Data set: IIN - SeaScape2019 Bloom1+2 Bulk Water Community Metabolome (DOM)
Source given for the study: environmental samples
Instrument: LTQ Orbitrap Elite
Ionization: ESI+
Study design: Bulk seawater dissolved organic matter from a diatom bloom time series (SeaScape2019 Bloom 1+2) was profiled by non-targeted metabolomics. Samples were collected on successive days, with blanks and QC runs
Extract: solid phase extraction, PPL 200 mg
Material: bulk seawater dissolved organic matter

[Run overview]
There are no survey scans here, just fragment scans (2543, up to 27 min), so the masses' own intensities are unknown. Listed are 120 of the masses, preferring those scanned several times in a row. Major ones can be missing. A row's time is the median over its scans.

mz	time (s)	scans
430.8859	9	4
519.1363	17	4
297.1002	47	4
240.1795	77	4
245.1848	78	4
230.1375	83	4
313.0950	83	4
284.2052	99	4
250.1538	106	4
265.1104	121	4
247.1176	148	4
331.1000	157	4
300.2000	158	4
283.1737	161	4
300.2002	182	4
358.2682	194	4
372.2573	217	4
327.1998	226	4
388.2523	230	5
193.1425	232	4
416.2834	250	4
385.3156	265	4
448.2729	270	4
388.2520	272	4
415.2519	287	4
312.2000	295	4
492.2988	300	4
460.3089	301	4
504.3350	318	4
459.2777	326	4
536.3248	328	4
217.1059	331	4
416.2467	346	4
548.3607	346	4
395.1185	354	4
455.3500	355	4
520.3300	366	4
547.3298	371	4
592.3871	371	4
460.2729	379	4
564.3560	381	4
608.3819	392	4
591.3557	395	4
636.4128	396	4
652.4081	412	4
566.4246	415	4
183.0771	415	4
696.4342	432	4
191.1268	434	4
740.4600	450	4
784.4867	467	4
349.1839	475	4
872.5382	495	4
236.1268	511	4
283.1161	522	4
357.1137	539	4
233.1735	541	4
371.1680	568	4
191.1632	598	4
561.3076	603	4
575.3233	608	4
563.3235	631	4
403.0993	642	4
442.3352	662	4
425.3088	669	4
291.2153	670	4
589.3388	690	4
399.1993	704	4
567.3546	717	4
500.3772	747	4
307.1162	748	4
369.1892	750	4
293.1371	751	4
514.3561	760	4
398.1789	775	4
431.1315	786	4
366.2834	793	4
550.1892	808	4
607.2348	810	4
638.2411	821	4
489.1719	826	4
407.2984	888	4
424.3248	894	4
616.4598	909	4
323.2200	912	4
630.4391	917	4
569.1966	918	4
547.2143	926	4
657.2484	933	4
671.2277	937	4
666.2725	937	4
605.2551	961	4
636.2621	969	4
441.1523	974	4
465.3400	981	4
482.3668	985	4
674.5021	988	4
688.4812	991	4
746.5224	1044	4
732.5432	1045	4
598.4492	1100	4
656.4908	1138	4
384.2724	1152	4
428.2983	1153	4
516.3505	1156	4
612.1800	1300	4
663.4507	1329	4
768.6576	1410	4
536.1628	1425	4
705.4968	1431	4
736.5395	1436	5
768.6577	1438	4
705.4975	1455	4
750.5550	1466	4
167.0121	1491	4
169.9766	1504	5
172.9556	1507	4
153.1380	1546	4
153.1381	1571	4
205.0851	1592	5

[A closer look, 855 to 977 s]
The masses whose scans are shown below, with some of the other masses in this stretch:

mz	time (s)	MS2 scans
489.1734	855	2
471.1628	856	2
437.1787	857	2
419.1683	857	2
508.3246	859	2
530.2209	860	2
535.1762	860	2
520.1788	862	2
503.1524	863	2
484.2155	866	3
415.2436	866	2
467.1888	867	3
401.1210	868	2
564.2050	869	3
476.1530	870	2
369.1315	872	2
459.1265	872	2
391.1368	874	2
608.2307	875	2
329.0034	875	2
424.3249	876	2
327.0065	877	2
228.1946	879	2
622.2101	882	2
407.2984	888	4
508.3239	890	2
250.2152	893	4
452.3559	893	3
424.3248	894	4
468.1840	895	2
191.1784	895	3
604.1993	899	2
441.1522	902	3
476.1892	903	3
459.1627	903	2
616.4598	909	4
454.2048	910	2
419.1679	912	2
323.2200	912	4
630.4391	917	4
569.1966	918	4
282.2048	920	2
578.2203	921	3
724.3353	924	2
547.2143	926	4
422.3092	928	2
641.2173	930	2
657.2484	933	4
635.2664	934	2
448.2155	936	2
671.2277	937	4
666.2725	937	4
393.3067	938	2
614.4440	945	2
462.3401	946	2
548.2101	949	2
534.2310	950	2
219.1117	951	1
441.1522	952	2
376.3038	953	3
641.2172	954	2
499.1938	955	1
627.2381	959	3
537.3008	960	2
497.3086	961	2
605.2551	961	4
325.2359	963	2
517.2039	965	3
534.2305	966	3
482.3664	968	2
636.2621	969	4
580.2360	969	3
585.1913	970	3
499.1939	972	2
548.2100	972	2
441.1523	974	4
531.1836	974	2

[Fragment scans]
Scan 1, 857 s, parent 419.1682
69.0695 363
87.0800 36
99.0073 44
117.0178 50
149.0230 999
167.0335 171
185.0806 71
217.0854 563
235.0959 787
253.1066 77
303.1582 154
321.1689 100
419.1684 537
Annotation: Ion formula probably C22H27O8+.
Peaks: m/z 419.1684 precursor; m/z 321.1689 C18H25O5+; m/z 303.1582 C18H23O4+; m/z 253.1066 C13H17O5+; m/z 235.0959 C13H15O4+; m/z 217.0854 C13H13O3+; m/z 185.0806 C9H13O4+; m/z 167.0335 C8H7O4+; m/z 149.0230 C8H5O3+; m/z 117.0178 C4H5O4+; m/z 99.0073 C4H3O3+; m/z 69.0695 C5H9+

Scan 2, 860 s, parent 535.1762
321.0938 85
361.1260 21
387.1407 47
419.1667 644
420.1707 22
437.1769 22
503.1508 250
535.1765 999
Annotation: Ion C24H32NaO12+, likely [M+Na]+ of C24H32O12; structure open.
Peaks: m/z 535.1765 precursor; m/z 503.1508 C23H28NaO11+; m/z 419.1667 C20H28NaO8+; m/z 387.1407 C19H24NaO7+; m/z 321.0938 C14H18NaO7+

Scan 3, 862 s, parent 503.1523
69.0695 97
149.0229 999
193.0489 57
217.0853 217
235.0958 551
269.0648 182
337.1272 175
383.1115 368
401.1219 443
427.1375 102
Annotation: The ion is C25H27O11+.
Peaks: m/z 427.1375 C23H23O8+; m/z 401.1219 C21H21O8+; m/z 383.1115 C21H19O7+; m/z 337.1272 C17H21O7+; m/z 269.0648 C12H13O7+; m/z 235.0958 C13H15O4+; m/z 217.0853 C13H13O3+; m/z 193.0489 C10H9O4+; m/z 149.0229 C8H5O3+; m/z 69.0695 C5H9+

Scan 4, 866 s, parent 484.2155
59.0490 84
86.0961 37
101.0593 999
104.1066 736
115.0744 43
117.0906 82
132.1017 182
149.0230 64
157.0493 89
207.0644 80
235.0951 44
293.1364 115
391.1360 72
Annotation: The ion is C23H34NO10+.
Peaks: m/z 235.0951 C13H15O4+; m/z 207.0644 C11H11O4+; m/z 157.0493 C7H9O4+; m/z 149.0230 C8H5O3+; m/z 117.0906 C6H13O2+; m/z 115.0744 C6H11O2+; m/z 101.0593 C5H9O2+; m/z 59.0490 C3H7O+

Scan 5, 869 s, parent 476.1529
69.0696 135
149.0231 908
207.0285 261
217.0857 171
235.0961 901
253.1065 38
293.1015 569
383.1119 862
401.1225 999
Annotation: Ion formula probably C23H26NO10+.
Peaks: m/z 401.1225 C21H21O8+; m/z 383.1119 C21H19O7+; m/z 293.1015 C15H17O6+; m/z 235.0961 C13H15O4+; m/z 217.0857 C13H13O3+; m/z 207.0285 C10H7O5+; m/z 149.0231 C8H5O3+; m/z 69.0696 C5H9+

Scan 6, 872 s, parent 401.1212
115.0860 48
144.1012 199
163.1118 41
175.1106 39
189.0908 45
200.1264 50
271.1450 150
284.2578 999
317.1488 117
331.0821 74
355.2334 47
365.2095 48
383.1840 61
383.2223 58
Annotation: Ion formula probably C21H21O8+. Possibly formed in the source.

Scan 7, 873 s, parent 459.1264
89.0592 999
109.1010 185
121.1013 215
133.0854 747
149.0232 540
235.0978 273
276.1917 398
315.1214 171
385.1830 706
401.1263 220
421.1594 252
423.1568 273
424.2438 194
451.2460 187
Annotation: Ion formula probably C23H23O10+.

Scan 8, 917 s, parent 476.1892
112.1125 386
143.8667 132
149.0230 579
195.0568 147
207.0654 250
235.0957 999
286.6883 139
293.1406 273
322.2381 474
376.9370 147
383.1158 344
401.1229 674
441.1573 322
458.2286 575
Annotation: Ion formula probably C24H30NO9+. This spectrum alone may not be enough to confirm it.
Peaks: m/z 401.1229 C21H21O8+; m/z 293.1406 C19H19NO2+•; m/z 235.0957 C13H15O4+; m/z 207.0654 C11H11O4+; m/z 149.0230 C8H5O3+

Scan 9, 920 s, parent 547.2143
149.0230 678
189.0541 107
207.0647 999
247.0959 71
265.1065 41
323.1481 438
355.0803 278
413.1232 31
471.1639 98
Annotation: Ion formula probably C28H35O11+.
Peaks: m/z 471.1639 C25H27O9+; m/z 355.0803 C19H15O7+; m/z 323.1481 C17H23O6+; m/z 265.1065 C14H17O5+; m/z 247.0959 C14H15O4+; m/z 207.0647 C11H11O4+; m/z 189.0541 C11H9O3+; m/z 149.0230 C8H5O3+

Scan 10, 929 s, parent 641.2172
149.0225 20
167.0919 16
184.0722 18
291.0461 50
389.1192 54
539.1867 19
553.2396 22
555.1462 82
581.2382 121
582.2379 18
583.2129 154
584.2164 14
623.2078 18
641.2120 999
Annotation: Neutral losses: H2O to 623.2078. By mass alone: 167.0919 C7H11N4O+, 149.0225 C8H5O3+.

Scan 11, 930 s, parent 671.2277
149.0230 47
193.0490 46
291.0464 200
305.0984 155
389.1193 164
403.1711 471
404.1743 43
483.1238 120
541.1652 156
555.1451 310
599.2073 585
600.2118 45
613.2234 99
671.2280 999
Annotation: Ion C32H40NaO14+, likely [M+Na]+ of C32H40O14; structure open.
Peaks: m/z 671.2280 precursor; m/z 613.2234 C30H38NaO12+; m/z 599.2073 C29H36NaO12+; m/z 555.1451 C26H28NaO12+; m/z 541.1652 C26H30NaO11+; m/z 483.1238 C23H24NaO10+; m/z 403.1711 C20H28NaO7+; m/z 389.1193 C18H22NaO8+; m/z 305.0984 C14H18NaO6+; m/z 291.0464 C12H12NaO7+; m/z 193.0490 C10H9O4+; m/z 149.0230 C8H5O3+

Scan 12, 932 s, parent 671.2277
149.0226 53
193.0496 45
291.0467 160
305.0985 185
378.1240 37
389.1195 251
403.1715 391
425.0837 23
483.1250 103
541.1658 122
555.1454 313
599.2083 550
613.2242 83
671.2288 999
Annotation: Ion C32H40NaO14+, likely [M+Na]+ of C32H40O14; structure open.
Peaks: m/z 671.2288 precursor; m/z 613.2242 C30H38NaO12+; m/z 599.2083 C29H36NaO12+; m/z 555.1454 C26H28NaO12+; m/z 541.1658 C26H30NaO11+; m/z 483.1250 C23H24NaO10+; m/z 425.0837 C20H18NaO9+; m/z 403.1715 C20H28NaO7+; m/z 389.1195 C18H22NaO8+; m/z 305.0985 C14H18NaO6+; m/z 291.0467 C12H12NaO7+; m/z 193.0496 C10H9O4+; m/z 149.0226 C8H5O3+

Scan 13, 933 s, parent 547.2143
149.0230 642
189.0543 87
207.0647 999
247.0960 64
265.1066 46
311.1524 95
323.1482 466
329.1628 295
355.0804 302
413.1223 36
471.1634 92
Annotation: Ion formula probably C28H35O11+.
Peaks: m/z 471.1634 C25H27O9+; m/z 355.0804 C19H15O7+; m/z 323.1482 C17H23O6+; m/z 265.1066 C14H17O5+; m/z 247.0960 C14H15O4+; m/z 207.0647 C11H11O4+; m/z 189.0543 C11H9O3+; m/z 149.0230 C8H5O3+

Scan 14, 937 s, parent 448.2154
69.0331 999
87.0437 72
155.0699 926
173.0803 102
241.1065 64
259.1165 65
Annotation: [M+NH4]+ of C20H30O10; best candidate, uncertain: CC1CC(=O)OC(C)CC(=O)OC(C)CC(=O)OC(C)CC(=O)OC(C)CC(=O)O1. Class: Carboxylic acids and derivatives.
Peaks: m/z 259.1165 C12H19O6+; m/z 241.1065 C12H17O5+; m/z 173.0803 C8H13O4+; m/z 155.0699 C8H11O3+; m/z 87.0437 C4H7O2+; m/z 69.0331 C4H5O+
Structure candidates for C20H30O10 [M+NH4]+, most likely first: CC1CC(=O)OC(C)CC(=O)OC(C)CC(=O)OC(C)CC(=O)OC(C)CC(=O)O1, p=0.51; not listed, p=0.49

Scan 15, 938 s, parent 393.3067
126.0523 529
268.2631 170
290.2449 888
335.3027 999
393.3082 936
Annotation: Likely Myristamidopropyl betaine, CCCCCCCCCCCCCC(=O)NCCC[N+](C)(C)CC(=O)[O-] or a close isomer (C21H42N2O3, [M+Na]+). Class: Carboxylic acids and derivatives.
Peaks: m/z 393.3082 precursor; m/z 335.3027 C19H40N2NaO+; m/z 290.2449 C17H33NNaO+; m/z 268.2631 C17H34NO+; m/z 126.0523 C4H9NNaO2+

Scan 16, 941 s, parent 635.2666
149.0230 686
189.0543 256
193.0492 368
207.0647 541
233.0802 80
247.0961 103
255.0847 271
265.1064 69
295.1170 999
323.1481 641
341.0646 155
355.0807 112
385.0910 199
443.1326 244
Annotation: Ion formula probably C32H43O13+. Another ion of the same compound would help confirm this.
Peaks: m/z 443.1326 C23H23O9+; m/z 385.0910 C20H17O8+; m/z 355.0807 C19H15O7+; m/z 341.0646 C18H13O7+; m/z 323.1481 C17H23O6+; m/z 295.1170 C15H19O6+; m/z 265.1064 C14H17O5+; m/z 255.0847 C12H15O6+; m/z 247.0961 C14H15O4+; m/z 233.0802 C13H13O4+; m/z 207.0647 C11H11O4+; m/z 193.0492 C10H9O4+; m/z 189.0543 C11H9O3+; m/z 149.0230 C8H5O3+

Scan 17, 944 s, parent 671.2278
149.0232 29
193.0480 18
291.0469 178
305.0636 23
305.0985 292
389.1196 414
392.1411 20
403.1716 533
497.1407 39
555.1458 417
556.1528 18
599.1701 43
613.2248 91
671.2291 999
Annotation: Ion C32H40NaO14+, likely [M+Na]+ of C32H40O14; structure open. Class: Carboxylic acids and derivatives.
Peaks: m/z 671.2291 precursor; m/z 599.1701 C28H32NaO13+; m/z 555.1458 C26H28NaO12+; m/z 497.1407 C24H26NaO10+; m/z 403.1716 C20H28NaO7+; m/z 389.1196 C18H22NaO8+; m/z 305.0985 C14H18NaO6+; m/z 291.0469 C12H12NaO7+; m/z 149.0232 C8H5O3+

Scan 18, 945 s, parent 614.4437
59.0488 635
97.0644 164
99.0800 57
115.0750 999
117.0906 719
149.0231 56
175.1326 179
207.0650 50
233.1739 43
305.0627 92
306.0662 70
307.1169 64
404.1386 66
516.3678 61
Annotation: Ion C30H64NO11+, likely [M+NH4]+ of C30H60O11; structure open. Class: Organooxygen compounds.
Peaks: m/z 233.1739 C12H25O4+; m/z 207.0650 C11H11O4+; m/z 175.1326 C9H19O3+; m/z 149.0231 C8H5O3+; m/z 117.0906 C6H13O2+; m/z 115.0750 C6H11O2+; m/z 99.0800 C6H11O+; m/z 97.0644 C6H9O+; m/z 59.0488 C3H7O+

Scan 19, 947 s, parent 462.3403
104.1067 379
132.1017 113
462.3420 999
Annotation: [M+H]+ of C24H47NO7; a weak lead is LDGCC 14:0, CCCCCCCCCCCCCC(=O)OCC(O)COC(OCC[N+](C)(C)C)C(=O)[O-] or something close to it.
Peaks: m/z 462.3420 precursor; m/z 132.1017 C6H14NO2+; m/z 104.1067 C5H14NO+

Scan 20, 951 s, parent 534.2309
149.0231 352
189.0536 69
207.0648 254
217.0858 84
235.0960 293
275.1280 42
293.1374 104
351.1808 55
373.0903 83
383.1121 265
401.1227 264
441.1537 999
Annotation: Ion C27H36NO10+, likely [M+NH4]+ of C27H32O10; structure open.
Peaks: m/z 441.1537 C24H25O8+; m/z 401.1227 C21H21O8+; m/z 373.0903 C19H17O8+; m/z 293.1374 C16H21O5+; m/z 275.1280 C16H19O4+; m/z 235.0960 C13H15O4+; m/z 217.0858 C13H13O3+; m/z 207.0648 C11H11O4+; m/z 189.0536 C11H9O3+; m/z 149.0231 C8H5O3+

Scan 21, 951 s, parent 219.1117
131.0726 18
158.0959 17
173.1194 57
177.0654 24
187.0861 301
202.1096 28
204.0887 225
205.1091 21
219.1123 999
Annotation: Ion C12H15N2O2+, likely [M+H]+ of C12H14N2O2; structure open.
Peaks: m/z 219.1123 precursor; m/z 204.0887 C11H12N2O2+•; m/z 187.0861 C11H11N2O+; m/z 177.0654 C9H9N2O2+; m/z 158.0959 C11H12N+
Structure candidates for C12H14N2O2 [M+H]+, most likely first: 2,2,4-trimethyl-6-nitro-1H-quinoline, CC1=CC(C)(C)Nc2ccc([N+](=O)[O-])cc21, p=0.31; 2,2,4-trimethyl-7-nitro-1H-quinoline, CC1=CC(C)(C)Nc2cc([N+](=O)[O-])ccc21, p=0.21; 1,3,3-trimethyl-2-methylidene-5-nitroindole, C=C1N(C)c2ccc([N+](=O)[O-])cc2C1(C)C, p=0.06; not listed, p=0.42

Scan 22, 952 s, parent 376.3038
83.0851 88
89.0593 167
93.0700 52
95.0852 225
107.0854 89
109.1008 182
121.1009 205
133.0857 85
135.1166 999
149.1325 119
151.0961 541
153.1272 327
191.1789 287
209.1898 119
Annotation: Ion C20H42NO5+, likely [M+NH4]+ of C20H38O5; structure open.
Peaks: m/z 191.1789 C14H23+; m/z 153.1272 C10H17O+; m/z 151.0961 C6H15O4+; m/z 149.1325 C11H17+; m/z 135.1166 C10H15+; m/z 121.1009 C9H13+; m/z 109.1008 C8H13+; m/z 107.0854 C8H11+; m/z 95.0852 C7H11+; m/z 93.0700 C7H9+; m/z 83.0851 C6H11+

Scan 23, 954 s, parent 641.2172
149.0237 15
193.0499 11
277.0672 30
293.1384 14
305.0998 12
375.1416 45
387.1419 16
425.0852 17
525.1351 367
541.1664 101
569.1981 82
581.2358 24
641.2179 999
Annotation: Ion C31H38NaO13+, likely [M+Na]+ of C31H38O13; structure open.
Peaks: m/z 641.2179 precursor; m/z 569.1981 C28H34NaO11+; m/z 541.1664 C26H30NaO11+; m/z 525.1351 C25H26NaO11+; m/z 425.0852 C22H17O9+; m/z 387.1419 C21H23O7+; m/z 375.1416 C20H23O7+; m/z 277.0672 C12H14NaO6+; m/z 149.0237 C8H5O3+

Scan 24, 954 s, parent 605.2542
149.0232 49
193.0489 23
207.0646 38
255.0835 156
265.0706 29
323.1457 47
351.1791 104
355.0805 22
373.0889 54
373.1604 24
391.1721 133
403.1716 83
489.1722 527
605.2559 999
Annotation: Ion C29H42NaO12+, likely [M+Na]+ of C29H42O12; structure open.
Peaks: m/z 605.2559 precursor; m/z 489.1722 C23H30NaO10+; m/z 403.1716 C20H28NaO7+; m/z 391.1721 C19H28NaO7+; m/z 373.1604 C19H26NaO6+; m/z 373.0889 C17H18NaO8+; m/z 351.1791 C19H27O6+; m/z 323.1457 C15H24NaO6+; m/z 265.0706 C13H13O6+; m/z 255.0835 C10H16NaO6+; m/z 207.0646 C11H11O4+; m/z 193.0489 C10H9O4+; m/z 149.0232 C8H5O3+

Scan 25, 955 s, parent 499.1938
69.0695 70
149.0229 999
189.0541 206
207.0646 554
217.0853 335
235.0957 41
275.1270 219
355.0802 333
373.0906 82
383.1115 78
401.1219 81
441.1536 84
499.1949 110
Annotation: Comes out with scan 20, and together they fit one molecule, C27H32O10, as [M+NH4]+ there and [M+H-H2O]+ here. The ion is then C27H31O9+.
Peaks: m/z 499.1949 precursor; m/z 441.1536 C24H25O8+; m/z 401.1219 C21H21O8+; m/z 383.1115 C21H19O7+; m/z 373.0906 C19H17O8+; m/z 355.0802 C19H15O7+; m/z 275.1270 C16H19O4+; m/z 235.0957 C13H15O4+; m/z 217.0853 C13H13O3+; m/z 207.0646 C11H11O4+; m/z 189.0541 C11H9O3+; m/z 149.0229 C8H5O3+; m/z 69.0695 C5H9+

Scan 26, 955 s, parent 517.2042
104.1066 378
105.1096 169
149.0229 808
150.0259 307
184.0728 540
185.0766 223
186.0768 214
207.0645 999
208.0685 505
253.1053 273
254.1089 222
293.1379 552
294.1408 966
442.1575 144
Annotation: By mass alone: 104.1066 C5H14NO+.

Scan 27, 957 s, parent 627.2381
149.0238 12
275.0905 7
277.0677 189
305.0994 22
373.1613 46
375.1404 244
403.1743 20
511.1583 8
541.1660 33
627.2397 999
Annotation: Elutes with scan 24, and together they fit one molecule, C29H42O12, as [M+Na]+ there and [M+2Na-H]+ here. From this scan alone: Ion C31H40NaO12+, likely [M+Na]+ of C31H40O12; structure open.
Peaks: m/z 627.2397 precursor; m/z 541.1660 C26H30NaO11+; m/z 403.1743 C22H27O7+; m/z 375.1404 C18H24NaO7+; m/z 373.1613 C19H26NaO6+; m/z 305.0994 C14H18NaO6+; m/z 277.0677 C12H14NaO6+; m/z 149.0238 C8H5O3+

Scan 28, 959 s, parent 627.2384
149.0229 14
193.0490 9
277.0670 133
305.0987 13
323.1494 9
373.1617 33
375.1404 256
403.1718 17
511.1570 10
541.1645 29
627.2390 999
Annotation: Appears at about the same time as scan 24, and together they fit one molecule, C29H42O12, as [M+Na]+ there and [M+2Na-H]+ here. Going by this scan only: Ion C31H40NaO12+, likely [M+Na]+ of C31H40O12; structure open.
Peaks: m/z 627.2390 precursor; m/z 403.1718 C20H28NaO7+; m/z 375.1404 C18H24NaO7+; m/z 373.1617 C19H26NaO6+; m/z 305.0987 C14H18NaO6+; m/z 277.0670 C12H14NaO6+; m/z 149.0229 C8H5O3+

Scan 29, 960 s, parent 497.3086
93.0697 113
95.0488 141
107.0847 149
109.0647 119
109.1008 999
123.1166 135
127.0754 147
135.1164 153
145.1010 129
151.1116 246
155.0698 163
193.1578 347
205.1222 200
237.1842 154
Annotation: Ion C27H45O8+, likely [M+H]+ of C27H44O8; structure open.
Peaks: m/z 237.1842 C15H25O2+; m/z 205.1222 C13H17O2+; m/z 193.1578 C13H21O+; m/z 155.0698 C8H11O3+; m/z 151.1116 C10H15O+; m/z 145.1010 C11H13+; m/z 135.1164 C10H15+; m/z 127.0754 C7H11O2+; m/z 123.1166 C9H15+; m/z 109.1008 C8H13+; m/z 109.0647 C7H9O+; m/z 107.0847 C8H11+; m/z 95.0488 C6H7O+; m/z 93.0697 C7H9+

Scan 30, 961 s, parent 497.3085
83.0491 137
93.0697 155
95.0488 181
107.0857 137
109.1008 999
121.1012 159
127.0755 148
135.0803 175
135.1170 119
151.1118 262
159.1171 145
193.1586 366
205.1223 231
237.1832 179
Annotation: The ion is C27H45O8+.
Peaks: m/z 205.1223 C13H17O2+; m/z 193.1586 C13H21O+; m/z 159.1171 C12H15+; m/z 151.1118 C10H15O+; m/z 135.1170 C10H15+; m/z 135.0803 C9H11O+; m/z 127.0755 C7H11O2+; m/z 121.1012 C9H13+; m/z 109.1008 C8H13+; m/z 107.0857 C8H11+; m/z 95.0488 C6H7O+; m/z 93.0697 C7H9+; m/z 83.0491 C5H7O+

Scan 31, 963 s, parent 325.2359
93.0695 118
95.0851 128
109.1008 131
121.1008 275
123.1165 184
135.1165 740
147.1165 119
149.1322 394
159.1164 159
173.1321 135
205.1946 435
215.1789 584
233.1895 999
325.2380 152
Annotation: Likely the lipid MG 16:3 (C19H32O4, [M+H]+).
Peaks: m/z 325.2380 precursor; m/z 233.1895 C16H25O+; m/z 215.1789 C16H23+; m/z 205.1946 C15H25+; m/z 173.1321 C13H17+; m/z 159.1164 C12H15+; m/z 149.1322 C11H17+; m/z 147.1165 C11H15+; m/z 135.1165 C10H15+; m/z 123.1165 C9H15+; m/z 121.1008 C9H13+; m/z 109.1008 C8H13+; m/z 95.0851 C7H11+; m/z 93.0695 C7H9+

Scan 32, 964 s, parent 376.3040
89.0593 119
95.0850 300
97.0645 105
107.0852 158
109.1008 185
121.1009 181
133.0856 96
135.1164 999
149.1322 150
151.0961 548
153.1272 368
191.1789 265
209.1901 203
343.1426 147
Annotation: Ion C20H42NO5+, likely [M+NH4]+ of C20H38O5; structure open.
Peaks: m/z 191.1789 C14H23+; m/z 153.1272 C10H17O+; m/z 151.0961 C6H15O4+; m/z 149.1322 C11H17+; m/z 135.1164 C10H15+; m/z 121.1009 C9H13+; m/z 109.1008 C8H13+; m/z 107.0852 C8H11+; m/z 97.0645 C6H9O+; m/z 95.0850 C7H11+

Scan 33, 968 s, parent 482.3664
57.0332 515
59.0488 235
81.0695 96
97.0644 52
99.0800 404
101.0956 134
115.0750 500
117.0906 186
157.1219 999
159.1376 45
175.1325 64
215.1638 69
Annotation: Ion C24H52NO8+, likely [M+NH4]+ of C24H48O8; structure open. Class: Organooxygen compounds.
Peaks: m/z 215.1638 C12H23O3+; m/z 175.1325 C9H19O3+; m/z 159.1376 C9H19O2+; m/z 157.1219 C9H17O2+; m/z 117.0906 C6H13O2+; m/z 115.0750 C6H11O2+; m/z 101.0956 C6H13O+; m/z 99.0800 C6H11O+; m/z 97.0644 C6H9O+; m/z 81.0695 C6H9+; m/z 59.0488 C3H7O+; m/z 57.0332 C3H5O+
Structure candidates for C24H48O8 [M+NH4]+, most likely first: C=CCOCC(C)OCC(C)OCC(C)OCC(C)OCC(C)OCC(C)OCC(C)O (in silico), p=0.22; not listed, p=0.78

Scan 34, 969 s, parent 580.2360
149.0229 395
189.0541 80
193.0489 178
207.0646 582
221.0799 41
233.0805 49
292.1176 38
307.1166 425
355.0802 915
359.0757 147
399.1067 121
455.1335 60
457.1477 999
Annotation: Ion formula probably C28H38NO12+. Much of the strong signal is not assigned to this ion.

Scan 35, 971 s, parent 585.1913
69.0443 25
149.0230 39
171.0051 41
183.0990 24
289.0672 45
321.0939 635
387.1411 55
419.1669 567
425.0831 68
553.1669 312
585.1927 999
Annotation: Ion C28H34NaO12+, likely [M+Na]+ of C28H34O12; structure open.
Peaks: m/z 585.1927 precursor; m/z 553.1669 C27H30NaO11+; m/z 425.0831 C20H18NaO9+; m/z 419.1669 C20H28NaO8+; m/z 387.1411 C19H24NaO7+; m/z 321.0939 C14H18NaO7+; m/z 289.0672 C13H14NaO6+; m/z 149.0230 C8H5O3+

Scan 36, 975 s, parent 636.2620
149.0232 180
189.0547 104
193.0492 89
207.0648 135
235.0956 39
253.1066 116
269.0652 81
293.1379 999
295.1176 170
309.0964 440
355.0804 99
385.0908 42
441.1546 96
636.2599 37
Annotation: Ion C31H42NO13+, likely [M+NH4]+ of C31H38O13; structure open.
Peaks: m/z 636.2599 precursor; m/z 385.0908 C20H17O8+; m/z 355.0804 C19H15O7+; m/z 309.0964 C15H17O7+; m/z 295.1176 C15H19O6+; m/z 293.1379 C16H21O5+; m/z 269.0652 C12H13O7+; m/z 253.1066 C13H17O5+; m/z 207.0648 C11H11O4+; m/z 193.0492 C10H9O4+; m/z 189.0547 C11H9O3+; m/z 149.0232 C8H5O3+

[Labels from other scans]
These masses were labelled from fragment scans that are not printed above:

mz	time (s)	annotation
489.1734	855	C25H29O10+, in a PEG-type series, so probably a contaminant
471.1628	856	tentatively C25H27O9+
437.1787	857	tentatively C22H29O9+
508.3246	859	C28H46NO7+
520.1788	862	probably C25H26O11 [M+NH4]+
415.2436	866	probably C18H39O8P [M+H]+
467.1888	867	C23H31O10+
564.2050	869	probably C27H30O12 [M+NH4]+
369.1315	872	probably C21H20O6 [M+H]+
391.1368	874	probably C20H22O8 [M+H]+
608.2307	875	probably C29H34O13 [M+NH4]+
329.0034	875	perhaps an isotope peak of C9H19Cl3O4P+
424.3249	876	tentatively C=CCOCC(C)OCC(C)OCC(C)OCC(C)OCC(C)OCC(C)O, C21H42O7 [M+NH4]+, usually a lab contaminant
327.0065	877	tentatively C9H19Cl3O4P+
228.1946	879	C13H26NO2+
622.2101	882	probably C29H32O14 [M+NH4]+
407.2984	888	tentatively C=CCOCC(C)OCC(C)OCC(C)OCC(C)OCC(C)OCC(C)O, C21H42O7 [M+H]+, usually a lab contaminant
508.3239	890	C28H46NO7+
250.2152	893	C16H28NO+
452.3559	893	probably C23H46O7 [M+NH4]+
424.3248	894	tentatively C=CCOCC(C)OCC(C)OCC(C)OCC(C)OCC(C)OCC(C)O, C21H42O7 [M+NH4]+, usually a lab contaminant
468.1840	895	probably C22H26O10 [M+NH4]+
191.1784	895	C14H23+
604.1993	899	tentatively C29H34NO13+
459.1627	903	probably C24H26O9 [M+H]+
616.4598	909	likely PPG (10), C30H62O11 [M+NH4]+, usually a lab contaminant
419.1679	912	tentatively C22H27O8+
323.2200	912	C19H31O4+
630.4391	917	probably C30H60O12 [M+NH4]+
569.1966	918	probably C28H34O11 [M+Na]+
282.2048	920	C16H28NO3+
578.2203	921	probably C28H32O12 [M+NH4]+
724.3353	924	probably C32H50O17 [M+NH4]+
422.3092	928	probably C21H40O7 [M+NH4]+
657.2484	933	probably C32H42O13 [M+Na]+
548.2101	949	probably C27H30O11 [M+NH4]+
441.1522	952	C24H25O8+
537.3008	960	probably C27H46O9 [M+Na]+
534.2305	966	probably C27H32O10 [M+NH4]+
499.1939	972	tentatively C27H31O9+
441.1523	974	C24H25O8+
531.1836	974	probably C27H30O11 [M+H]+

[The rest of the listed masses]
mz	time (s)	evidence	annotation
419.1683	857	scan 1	tentatively C22H27O8+
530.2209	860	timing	probably [M+NH4]+ of the molecule that gives 535.1762 (C24H32O12)
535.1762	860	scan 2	probably C24H32O12 [M+Na]+
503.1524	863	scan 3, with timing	probably [M+H]+ of the molecule that gives 520.1788 (C25H26O11)
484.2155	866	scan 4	C23H34NO10+
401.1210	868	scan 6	tentatively C21H21O8+, in a PEG-type series, so probably a contaminant
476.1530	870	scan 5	tentatively C23H26NO10+
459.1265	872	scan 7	tentatively C23H23O10+
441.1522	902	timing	probably [M+H-H2O]+ of the molecule that gives 459.1627 (C24H26O9)
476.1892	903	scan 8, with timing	probably [M+NH4]+ of the molecule that gives 459.1627 (C24H26O9)
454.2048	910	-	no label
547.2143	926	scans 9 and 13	tentatively C28H35O11+
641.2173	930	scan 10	no label
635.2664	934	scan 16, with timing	probably [M+H]+ of the molecule that gives 657.2484 (C32H42O13)
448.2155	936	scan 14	tentatively CC1CC(=O)OC(C)CC(=O)OC(C)CC(=O)OC(C)CC(=O)OC(C)CC(=O)O1, C20H30O10 [M+NH4]+, usually a lab contaminant
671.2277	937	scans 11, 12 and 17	probably C32H40O14 [M+Na]+
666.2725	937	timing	probably [M+NH4]+ of the molecule that gives 671.2277 (C32H40O14)
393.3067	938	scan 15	likely Myristamidopropyl betaine or an isomer, C21H42N2O3 [M+Na]+, usually a lab contaminant
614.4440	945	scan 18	probably C30H60O11 [M+NH4]+
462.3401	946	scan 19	tentatively LDGCC 14:0 or an isomer, C24H47NO7 [M+H]+
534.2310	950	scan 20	probably C27H32O10 [M+NH4]+
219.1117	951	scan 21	probably C12H14N2O2 [M+H]+
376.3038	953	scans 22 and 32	probably C20H38O5 [M+NH4]+
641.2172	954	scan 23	probably C31H38O13 [M+Na]+
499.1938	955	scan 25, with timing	probably [M+H-H2O]+ of the molecule that gives 534.2310 (C27H32O10)
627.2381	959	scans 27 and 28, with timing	probably C31H40O12 [M+Na]+, though it may just be [M+2Na-H]+ of the molecule that gives 605.2551 (C29H42O12)
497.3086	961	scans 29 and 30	probably C27H44O8 [M+H]+
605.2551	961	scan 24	probably C29H42O12 [M+Na]+
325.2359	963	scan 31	likely MG 16:3, C19H32O4 [M+H]+
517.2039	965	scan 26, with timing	probably [M+H]+ of the molecule that gives 534.2305 (C27H32O10)
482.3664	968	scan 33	probably C24H48O8 [M+NH4]+
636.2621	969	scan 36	probably C31H38O13 [M+NH4]+
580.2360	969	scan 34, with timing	probably [M+NH4]+ of the molecule that gives 585.1913 (C28H34O12)
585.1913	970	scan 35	probably C28H34O12 [M+Na]+
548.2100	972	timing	probably [M+NH4]+ of the molecule that gives 531.1836 (C27H30O11)

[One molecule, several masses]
- At 860 s, 2 masses probably come from one molecule, C24H32O12: 535.1762 [M+Na]+ and 530.2209 [M+NH4]+.
- At 862 s, 2 masses probably come from one molecule, C25H26O11: 520.1788 [M+NH4]+ and 503.1524 [M+H]+.
- At 903 s, 3 masses probably come from one molecule, C24H26O9: 459.1627 [M+H]+, 476.1892 [M+NH4]+ and 441.1522 [M+H-H2O]+.
- At 933 s, 2 masses probably come from one molecule, C32H42O13: 657.2484 [M+Na]+ and 635.2664 [M+H]+.
- At 937 s, 2 masses probably come from one molecule, C32H40O14: 671.2277 [M+Na]+ and 666.2725 [M+NH4]+.
- At 950 s, 2 masses probably come from one molecule, C27H32O10: 534.2310 [M+NH4]+ and 499.1938 [M+H-H2O]+.
- At 966 s, 2 masses probably come from one molecule, C27H32O10: 534.2305 [M+NH4]+ and 517.2039 [M+H]+.
- At 970 s, 2 masses probably come from one molecule, C28H34O12: 585.1913 [M+Na]+ and 580.2360 [M+NH4]+.
- At 974 s, 2 masses probably come from one molecule, C27H30O11: 531.1836 [M+H]+ and 548.2100 [M+NH4]+.